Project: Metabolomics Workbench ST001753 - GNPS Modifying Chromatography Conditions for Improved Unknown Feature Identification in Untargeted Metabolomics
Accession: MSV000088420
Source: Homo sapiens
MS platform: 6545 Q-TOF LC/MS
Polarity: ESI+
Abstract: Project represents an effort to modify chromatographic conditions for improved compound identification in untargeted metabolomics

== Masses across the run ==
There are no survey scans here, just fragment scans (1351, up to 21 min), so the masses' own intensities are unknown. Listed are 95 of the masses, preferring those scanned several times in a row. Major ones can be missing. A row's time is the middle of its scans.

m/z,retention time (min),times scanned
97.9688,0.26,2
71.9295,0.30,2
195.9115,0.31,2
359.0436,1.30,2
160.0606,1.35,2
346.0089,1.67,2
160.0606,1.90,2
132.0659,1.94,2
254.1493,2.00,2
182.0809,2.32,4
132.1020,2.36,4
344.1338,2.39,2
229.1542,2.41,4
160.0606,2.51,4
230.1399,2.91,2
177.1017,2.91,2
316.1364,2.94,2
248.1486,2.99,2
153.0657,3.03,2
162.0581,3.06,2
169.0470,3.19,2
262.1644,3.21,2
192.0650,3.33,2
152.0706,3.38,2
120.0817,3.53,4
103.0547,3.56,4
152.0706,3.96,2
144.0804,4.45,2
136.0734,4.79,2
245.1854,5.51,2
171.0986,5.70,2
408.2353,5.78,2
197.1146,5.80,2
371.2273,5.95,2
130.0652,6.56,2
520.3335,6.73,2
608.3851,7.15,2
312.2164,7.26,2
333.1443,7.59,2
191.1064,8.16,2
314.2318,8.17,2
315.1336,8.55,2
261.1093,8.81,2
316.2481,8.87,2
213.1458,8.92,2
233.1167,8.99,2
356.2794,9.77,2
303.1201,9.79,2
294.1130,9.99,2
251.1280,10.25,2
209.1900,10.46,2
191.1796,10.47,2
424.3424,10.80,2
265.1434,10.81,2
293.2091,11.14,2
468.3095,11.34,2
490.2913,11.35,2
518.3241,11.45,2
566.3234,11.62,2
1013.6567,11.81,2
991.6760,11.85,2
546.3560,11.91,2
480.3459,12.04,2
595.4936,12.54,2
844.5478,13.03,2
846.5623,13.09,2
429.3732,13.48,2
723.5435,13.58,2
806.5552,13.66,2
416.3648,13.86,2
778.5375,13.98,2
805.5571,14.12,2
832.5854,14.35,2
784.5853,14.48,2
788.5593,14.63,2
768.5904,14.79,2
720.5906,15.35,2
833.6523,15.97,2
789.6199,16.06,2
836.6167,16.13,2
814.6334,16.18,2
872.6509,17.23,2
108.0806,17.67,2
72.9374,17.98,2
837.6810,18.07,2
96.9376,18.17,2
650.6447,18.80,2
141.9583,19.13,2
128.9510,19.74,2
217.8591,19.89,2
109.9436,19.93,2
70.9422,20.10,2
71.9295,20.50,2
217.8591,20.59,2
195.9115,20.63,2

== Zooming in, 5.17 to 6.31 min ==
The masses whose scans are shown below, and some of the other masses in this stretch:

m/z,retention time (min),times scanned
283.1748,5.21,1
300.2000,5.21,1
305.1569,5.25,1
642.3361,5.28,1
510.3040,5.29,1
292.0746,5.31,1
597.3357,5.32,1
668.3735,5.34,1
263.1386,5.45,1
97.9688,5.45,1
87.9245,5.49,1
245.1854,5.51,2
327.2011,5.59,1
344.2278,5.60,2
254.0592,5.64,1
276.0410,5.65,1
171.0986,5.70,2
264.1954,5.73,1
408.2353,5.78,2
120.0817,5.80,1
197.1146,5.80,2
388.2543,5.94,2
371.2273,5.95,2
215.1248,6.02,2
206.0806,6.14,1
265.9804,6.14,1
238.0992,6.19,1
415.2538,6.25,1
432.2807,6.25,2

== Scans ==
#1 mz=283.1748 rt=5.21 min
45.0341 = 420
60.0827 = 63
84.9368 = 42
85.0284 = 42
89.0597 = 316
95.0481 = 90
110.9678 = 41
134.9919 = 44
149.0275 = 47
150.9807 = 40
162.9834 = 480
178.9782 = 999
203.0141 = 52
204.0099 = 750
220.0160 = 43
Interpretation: Ion formula C12H27O7+; adduct and structure open. A better scan would help confirm this. Much of the strong signal is not assigned to this ion.

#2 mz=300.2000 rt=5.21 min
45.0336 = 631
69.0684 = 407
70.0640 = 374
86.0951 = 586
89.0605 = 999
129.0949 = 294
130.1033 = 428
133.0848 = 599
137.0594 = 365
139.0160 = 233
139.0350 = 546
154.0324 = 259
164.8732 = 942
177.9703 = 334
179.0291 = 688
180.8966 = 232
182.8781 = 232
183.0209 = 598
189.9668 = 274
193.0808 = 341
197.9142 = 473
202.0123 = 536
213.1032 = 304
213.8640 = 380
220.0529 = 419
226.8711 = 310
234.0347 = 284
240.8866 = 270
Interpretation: By mass alone: 45.0336 C2H5O+. Formula: undetermined. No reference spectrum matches.

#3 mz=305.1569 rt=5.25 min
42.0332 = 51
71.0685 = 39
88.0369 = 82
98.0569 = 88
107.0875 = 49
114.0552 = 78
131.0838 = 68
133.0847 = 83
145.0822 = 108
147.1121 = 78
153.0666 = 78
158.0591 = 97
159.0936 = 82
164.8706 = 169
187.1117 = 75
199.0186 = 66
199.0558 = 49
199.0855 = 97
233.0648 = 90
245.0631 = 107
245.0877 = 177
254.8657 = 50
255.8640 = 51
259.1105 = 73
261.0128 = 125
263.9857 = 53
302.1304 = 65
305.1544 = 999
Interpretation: By mass alone: 147.1121 C6H15N2O2+, 114.0552 C5H8NO2+, 42.0332 C2H4N+. Formula: undetermined. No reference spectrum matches.

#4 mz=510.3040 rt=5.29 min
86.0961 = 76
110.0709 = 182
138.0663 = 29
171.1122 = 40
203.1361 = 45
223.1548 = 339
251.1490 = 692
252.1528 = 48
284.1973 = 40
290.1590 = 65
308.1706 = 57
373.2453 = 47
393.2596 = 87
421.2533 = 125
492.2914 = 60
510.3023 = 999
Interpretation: Tentatively CC(C)CC(NC(=O)CNC(=O)C(CC(C)C)NC(=O)C(N)Cc1cnc[nH]1)C(=O)NC(C)C(=O)O or a related isomer (C23H39N7O6, [M+H]+). Class: Polypeptides.
Chance of each structure for C23H39N7O6 [M+H]+:
- CC(C)CC(NC(=O)CNC(=O)C(CC(C)C)NC(=O)C(N)Cc1cnc[nH]1)C(=O)NC(C)C(=O)O (25%)
- CCC(C)C(NC(=O)C(N)Cc1cnc[nH]1)C(=O)NCC(=O)NC(CC(C)C)C(=O)NC(C)C(=O)O (in silico) (3%)
- other (72%)
Fragment ions:
- 510.3023 C23H40N7O6+ (precursor)
- 492.2914 C23H38N7O5+ (loss of H2O)
- 421.2533 C20H33N6O4+ (loss of C3H7NO2)
- 393.2596 C19H33N6O3+
- 308.1706 C14H22N5O3+
- 290.1590 C13H24NO6+
- 284.1973 C14H26N3O3+
- 223.1548 C11H19N4O+
- 171.1122 C8H15N2O2+
- 138.0663 C6H8N3O+
- 110.0709 C5H8N3+
- 86.0961 C5H12N+

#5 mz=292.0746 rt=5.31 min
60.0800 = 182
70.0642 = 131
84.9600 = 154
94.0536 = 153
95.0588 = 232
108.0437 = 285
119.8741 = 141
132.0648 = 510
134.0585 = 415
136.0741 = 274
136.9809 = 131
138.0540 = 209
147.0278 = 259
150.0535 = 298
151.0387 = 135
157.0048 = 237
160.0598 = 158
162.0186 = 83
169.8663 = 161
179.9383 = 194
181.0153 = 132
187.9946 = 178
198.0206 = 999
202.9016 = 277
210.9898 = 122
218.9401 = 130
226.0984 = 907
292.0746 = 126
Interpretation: C13H14N3O3S+; most likely C13H13N3O3S as [M+H]+. No structure assigned.

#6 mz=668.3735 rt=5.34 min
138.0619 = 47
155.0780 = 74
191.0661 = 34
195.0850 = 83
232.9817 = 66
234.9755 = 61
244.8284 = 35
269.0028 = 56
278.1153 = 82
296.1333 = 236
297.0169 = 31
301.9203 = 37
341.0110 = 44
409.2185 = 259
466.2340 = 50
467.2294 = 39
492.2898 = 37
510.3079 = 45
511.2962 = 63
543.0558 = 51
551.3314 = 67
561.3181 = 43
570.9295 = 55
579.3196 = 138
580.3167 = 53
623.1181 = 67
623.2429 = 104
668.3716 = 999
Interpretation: C29H50N9O9+; most likely C29H49N9O9 as [M+H]+. No structure assigned. Class: Polypeptides. A better scan would help confirm this.
Fragment ions:
- 668.3716 C29H50N9O9+ (precursor)
- 580.3167 C25H42N9O7+ (loss of C4H8O2)
- 511.2962 C22H39N8O6+
- 341.0110 C9H5N6O9+
- 296.1333 C11H22NO8+
- 269.0028 C9H5N2O8+
- 191.0661 C6H11N2O5+

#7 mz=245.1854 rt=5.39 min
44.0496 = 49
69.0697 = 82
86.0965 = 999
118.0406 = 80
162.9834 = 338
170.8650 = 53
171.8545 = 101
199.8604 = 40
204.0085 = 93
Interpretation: C12H25N2O3+; most likely C12H24N2O3 as [M+H]+. No structure assigned. Class: Carboxylic acids and derivatives.
Chance of each structure for C12H24N2O3 [M+H]+:
- Leucylleucine, CC(C)CC(N)C(=O)NC(CC(C)C)C(=O)O (11%)
- H-Ile-Leu-OH, CCC(C)C(N)C(=O)NC(CC(C)C)C(=O)O (9%)
- H-Leu-Ile-OH, CCC(C)C(NC(=O)C(N)CC(C)C)C(=O)O (8%)
- 2-(2-aminohexanoylamino)-4-methylpentanoic acid, CCCCC(N)C(=O)NC(CC(C)C)C(=O)O (3%)
- Isoleucylisoleucine, CCC(C)C(N)C(=O)NC(C(=O)O)C(C)CC (3%)
- other (66%)
Fragment ions:
- 86.0965 C5H12N+
- 69.0697 C5H9+
- 44.0496 C2H6N+

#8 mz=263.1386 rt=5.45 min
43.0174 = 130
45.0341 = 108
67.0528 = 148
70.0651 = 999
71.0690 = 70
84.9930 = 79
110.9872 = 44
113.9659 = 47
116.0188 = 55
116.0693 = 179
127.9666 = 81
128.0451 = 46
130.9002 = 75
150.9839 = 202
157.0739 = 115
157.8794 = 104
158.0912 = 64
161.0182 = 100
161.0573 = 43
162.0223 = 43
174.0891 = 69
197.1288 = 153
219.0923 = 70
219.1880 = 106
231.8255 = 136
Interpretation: Tentative composition C14H19N2O3+.
Fragment ions:
- 197.1288 C10H17N2O2+ (loss of C4H2O)
- 70.0651 C4H8N+
- 45.0341 C2H5O+
- 43.0174 C2H3O+

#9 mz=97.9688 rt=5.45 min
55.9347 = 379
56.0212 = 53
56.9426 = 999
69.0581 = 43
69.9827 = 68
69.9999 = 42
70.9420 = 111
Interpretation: Reads as inorganic or metal-containing ion.

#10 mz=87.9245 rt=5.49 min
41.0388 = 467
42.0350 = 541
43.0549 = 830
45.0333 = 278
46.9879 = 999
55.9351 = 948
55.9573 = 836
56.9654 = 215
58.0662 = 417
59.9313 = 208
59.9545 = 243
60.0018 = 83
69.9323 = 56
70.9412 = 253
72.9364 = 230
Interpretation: Reads as inorganic or metal-containing ion.

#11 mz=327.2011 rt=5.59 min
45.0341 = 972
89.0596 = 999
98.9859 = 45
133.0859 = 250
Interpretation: [M+H]+ of C14H30O8; best candidate, uncertain: heptaethylene glycol, OCCOCCOCCOCCOCCOCCOCCO. Class: Organooxygen compounds.
Chance of each structure for C14H30O8 [M+H]+:
- heptaethylene glycol, OCCOCCOCCOCCOCCOCCOCCO (52%)
- other (48%)
Fragment ions:
- 133.0859 C6H13O3+
- 89.0596 C4H9O2+
- 45.0341 C2H5O+

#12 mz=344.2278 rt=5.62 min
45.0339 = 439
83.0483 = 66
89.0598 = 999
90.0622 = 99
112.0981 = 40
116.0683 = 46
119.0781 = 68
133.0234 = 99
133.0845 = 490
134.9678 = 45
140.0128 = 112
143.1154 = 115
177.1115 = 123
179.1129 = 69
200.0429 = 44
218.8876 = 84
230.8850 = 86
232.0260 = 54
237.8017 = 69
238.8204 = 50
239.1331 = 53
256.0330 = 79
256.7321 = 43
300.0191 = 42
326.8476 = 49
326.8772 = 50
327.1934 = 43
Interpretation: Comes out with scan 11, and the two masses fit one molecule, C14H30O8, as [M+H]+ there and [M+NH4]+ here. [M+NH4]+ of C14H30O8: heptaethylene glycol, OCCOCCOCCOCCOCCOCCOCCO. Class: Organooxygen compounds. A better scan would help confirm this.
Chance of each structure for C14H30O8 [M+NH4]+:
- heptaethylene glycol, OCCOCCOCCOCCOCCOCCOCCO (91%)
- other (9%)
Fragment ions:
- 177.1115 C8H17O4+ (piece *CCOCCOCCOCCO)
- 89.0598 C4H9O2+ (piece *CCOCCO)
- 83.0483 C5H7O+
- 45.0339 C2H5O+

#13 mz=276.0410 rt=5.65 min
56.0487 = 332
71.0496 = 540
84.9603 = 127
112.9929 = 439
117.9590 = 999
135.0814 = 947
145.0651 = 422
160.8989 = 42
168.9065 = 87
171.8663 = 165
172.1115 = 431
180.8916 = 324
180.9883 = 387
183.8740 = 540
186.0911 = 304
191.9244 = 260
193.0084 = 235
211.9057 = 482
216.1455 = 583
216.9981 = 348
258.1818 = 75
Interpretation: Ion formula C10H11N3NaO3S+; adduct and structure open. This ion alone may not settle the call.

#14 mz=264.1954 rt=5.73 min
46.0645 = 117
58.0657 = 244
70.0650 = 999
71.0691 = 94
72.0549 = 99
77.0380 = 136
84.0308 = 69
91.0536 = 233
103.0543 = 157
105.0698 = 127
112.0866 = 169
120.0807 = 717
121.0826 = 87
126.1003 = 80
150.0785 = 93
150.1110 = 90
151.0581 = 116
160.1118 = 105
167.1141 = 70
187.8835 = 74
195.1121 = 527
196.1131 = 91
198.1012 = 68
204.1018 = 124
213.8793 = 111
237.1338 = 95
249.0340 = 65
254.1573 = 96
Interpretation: C16H26NO2+; most likely C16H25NO2 as [M+H]+. No structure assigned.
Fragment ions:
- 160.1118 C11H14N+
- 120.0807 C8H10N+
- 105.0698 C8H9+
- 103.0543 C8H7+
- 91.0536 C7H7+
- 77.0380 C6H5+
- 70.0650 C4H8N+
- 58.0657 C3H8N+
- 46.0645 C2H8N+

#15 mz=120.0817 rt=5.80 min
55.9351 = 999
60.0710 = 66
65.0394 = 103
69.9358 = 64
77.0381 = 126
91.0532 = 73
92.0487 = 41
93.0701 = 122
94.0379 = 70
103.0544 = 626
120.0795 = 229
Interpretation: Precursor loses NH3 to 103.0544, HCN to 93.0701. By mass alone: 103.0544 C8H7+, 93.0701 C7H9+, 77.0381 C6H5+. Formula: undetermined. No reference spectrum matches.

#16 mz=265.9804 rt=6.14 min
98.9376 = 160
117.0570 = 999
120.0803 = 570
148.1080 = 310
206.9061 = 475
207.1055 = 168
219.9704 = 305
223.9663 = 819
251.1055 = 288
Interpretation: Tentative composition C11H9BrNO2+. A better scan would help confirm this.

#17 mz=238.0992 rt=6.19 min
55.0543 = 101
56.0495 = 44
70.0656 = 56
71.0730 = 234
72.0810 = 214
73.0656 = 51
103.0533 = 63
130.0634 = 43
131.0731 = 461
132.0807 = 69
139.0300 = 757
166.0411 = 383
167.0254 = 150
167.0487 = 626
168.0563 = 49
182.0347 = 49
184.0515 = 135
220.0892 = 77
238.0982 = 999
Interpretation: Radafaxine, C13H18ClNO2, [M+H-H2O]+, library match (level 2). SMILES c1(C2(O)OCC(C)(C)NC2C)cccc(Cl)c1. Class: Organoheterocyclic compounds / Oxazinanes.
Fragment ions:
- 238.0982 C13H17ClNO+ (precursor)
- 220.0892 C13H15ClN+ (loss of H2O)
- 184.0515 C9H11ClNO+ (loss of C4H6)
- 168.0563 C9H11ClN+ (loss of C4H6O)
- 167.0487 C9H10ClN+•
- 167.0254 C9H8ClO+ (loss of C4H9N)
- 166.0411 C9H9ClN+ (loss of C4H8O)
- 139.0300 C8H8Cl+ (loss of C5H9NO)
- 132.0807 C9H10N+
- 131.0731 C9H9N+•
- 103.0533 C8H7+
- 72.0810 C4H10N+
- 70.0656 C4H8N+
- 56.0495 C3H6N+
- 55.0543 C4H7+

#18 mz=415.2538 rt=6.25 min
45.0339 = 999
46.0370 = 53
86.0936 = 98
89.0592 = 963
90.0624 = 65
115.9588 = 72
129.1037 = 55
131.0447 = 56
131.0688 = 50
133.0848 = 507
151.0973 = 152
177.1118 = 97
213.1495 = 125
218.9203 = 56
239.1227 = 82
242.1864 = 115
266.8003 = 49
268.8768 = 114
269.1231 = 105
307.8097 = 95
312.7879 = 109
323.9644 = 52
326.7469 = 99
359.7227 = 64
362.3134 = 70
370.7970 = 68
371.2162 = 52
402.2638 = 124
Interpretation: [M+H]+ of C18H38O10, probably Nonaethylene glycol, OCCOCCOCCOCCOCCOCCOCCOCCOCCO.
Chance of each structure for C18H38O10 [M+H]+:
- Nonaethylene glycol, OCCOCCOCCOCCOCCOCCOCCOCCOCCO (81%)
- other (19%)
Fragment ions:
- 269.1231 C10H21O8+
- 177.1118 C8H17O4+ (piece *CCOCCOCCOCCO)
- 133.0848 C6H13O3+ (piece *CCOCCOCCO)
- 89.0592 C4H9O2+ (piece *CCOCCO)
- 45.0339 C2H5O+

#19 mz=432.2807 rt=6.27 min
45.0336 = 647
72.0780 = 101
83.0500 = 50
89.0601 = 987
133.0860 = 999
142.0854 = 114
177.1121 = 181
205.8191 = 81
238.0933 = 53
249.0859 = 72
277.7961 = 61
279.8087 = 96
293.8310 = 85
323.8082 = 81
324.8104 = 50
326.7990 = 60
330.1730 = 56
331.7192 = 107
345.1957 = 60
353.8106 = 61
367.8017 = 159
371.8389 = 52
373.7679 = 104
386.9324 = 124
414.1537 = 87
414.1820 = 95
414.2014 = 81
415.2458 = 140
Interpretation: Comes out with scan 18, and together they fit one molecule, C18H38O10, as [M+H]+ there and [M+NH4]+ here. That would make the ion C18H42NO10+.
Fragment ions:
- 177.1121 C8H17O4+
- 142.0854 C7H12NO2+
- 133.0860 C6H13O3+
- 89.0601 C4H9O2+
- 45.0336 C2H5O+

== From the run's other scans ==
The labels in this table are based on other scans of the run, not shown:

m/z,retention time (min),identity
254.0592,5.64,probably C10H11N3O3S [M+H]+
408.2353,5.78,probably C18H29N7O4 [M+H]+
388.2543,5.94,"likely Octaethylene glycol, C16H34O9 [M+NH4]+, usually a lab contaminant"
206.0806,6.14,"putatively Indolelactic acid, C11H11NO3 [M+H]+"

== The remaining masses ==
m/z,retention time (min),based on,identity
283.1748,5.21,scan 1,probably C12H27O7+ (the spectrum may be mixed)
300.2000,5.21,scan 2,not assigned
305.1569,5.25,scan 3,not assigned
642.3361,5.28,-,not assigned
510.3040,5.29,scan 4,"tentatively CC(C)CC(NC(=O)CNC(=O)C(CC(C)C)NC(=O)C(N)Cc1cnc[nH]1)C(=O)NC(C)C(=O)O or an isomer, C23H39N7O6 [M+H]+"
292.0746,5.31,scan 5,probably C13H13N3O3S [M+H]+
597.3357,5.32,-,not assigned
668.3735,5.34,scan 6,probably C29H49N9O9 [M+H]+
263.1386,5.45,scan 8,tentatively C14H19N2O3+
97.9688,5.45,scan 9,probably an inorganic or metal-containing ion
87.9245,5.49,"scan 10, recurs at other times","probably an inorganic or metal-containing ion (perhaps background, or a peak's tail)"
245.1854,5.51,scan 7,probably C12H24N2O3 [M+H]+
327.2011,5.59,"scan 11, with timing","probably [M+H]+ of the molecule that gives 344.2278 (likely heptaethylene glycol), usually a lab contaminant"
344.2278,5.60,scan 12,"likely heptaethylene glycol, C14H30O8 [M+NH4]+, usually a lab contaminant"
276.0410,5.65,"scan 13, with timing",probably [M+Na]+ of the molecule that gives 254.0592 (C10H11N3O3S)
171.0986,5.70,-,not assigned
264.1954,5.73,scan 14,probably C16H25NO2 [M+H]+
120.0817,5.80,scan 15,not assigned
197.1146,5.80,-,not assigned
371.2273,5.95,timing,"probably [M+H]+ of the molecule that gives 388.2543 (likely Octaethylene glycol), usually a lab contaminant"
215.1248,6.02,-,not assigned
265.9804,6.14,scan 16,tentatively C11H9BrNO2+
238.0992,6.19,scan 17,"putatively Radafaxine, C13H18ClNO2 [M+H-H2O]+"
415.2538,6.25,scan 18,"likely Nonaethylene glycol, C18H38O10 [M+H]+, usually a lab contaminant"
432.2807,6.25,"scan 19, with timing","probably [M+NH4]+ of the molecule that gives 415.2538 (likely Nonaethylene glycol), usually a lab contaminant"

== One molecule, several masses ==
- At 5.60 min, 2 masses probably come from one molecule, likely heptaethylene glycol (C14H30O8), usually a lab contaminant: 344.2278 [M+NH4]+ and 327.2011 [M+H]+.
- At 5.64 min, 2 masses probably come from one molecule, C10H11N3O3S: 254.0592 [M+H]+ and 276.0410 [M+Na]+.
- At 5.94 min, 2 masses probably come from one molecule, likely Octaethylene glycol (C16H34O9), usually a lab contaminant: 388.2543 [M+NH4]+ and 371.2273 [M+H]+.
- At 6.25 min, 2 masses probably come from one molecule, likely Nonaethylene glycol (C18H38O10), usually a lab contaminant: 415.2538 [M+H]+ and 432.2807 [M+NH4]+.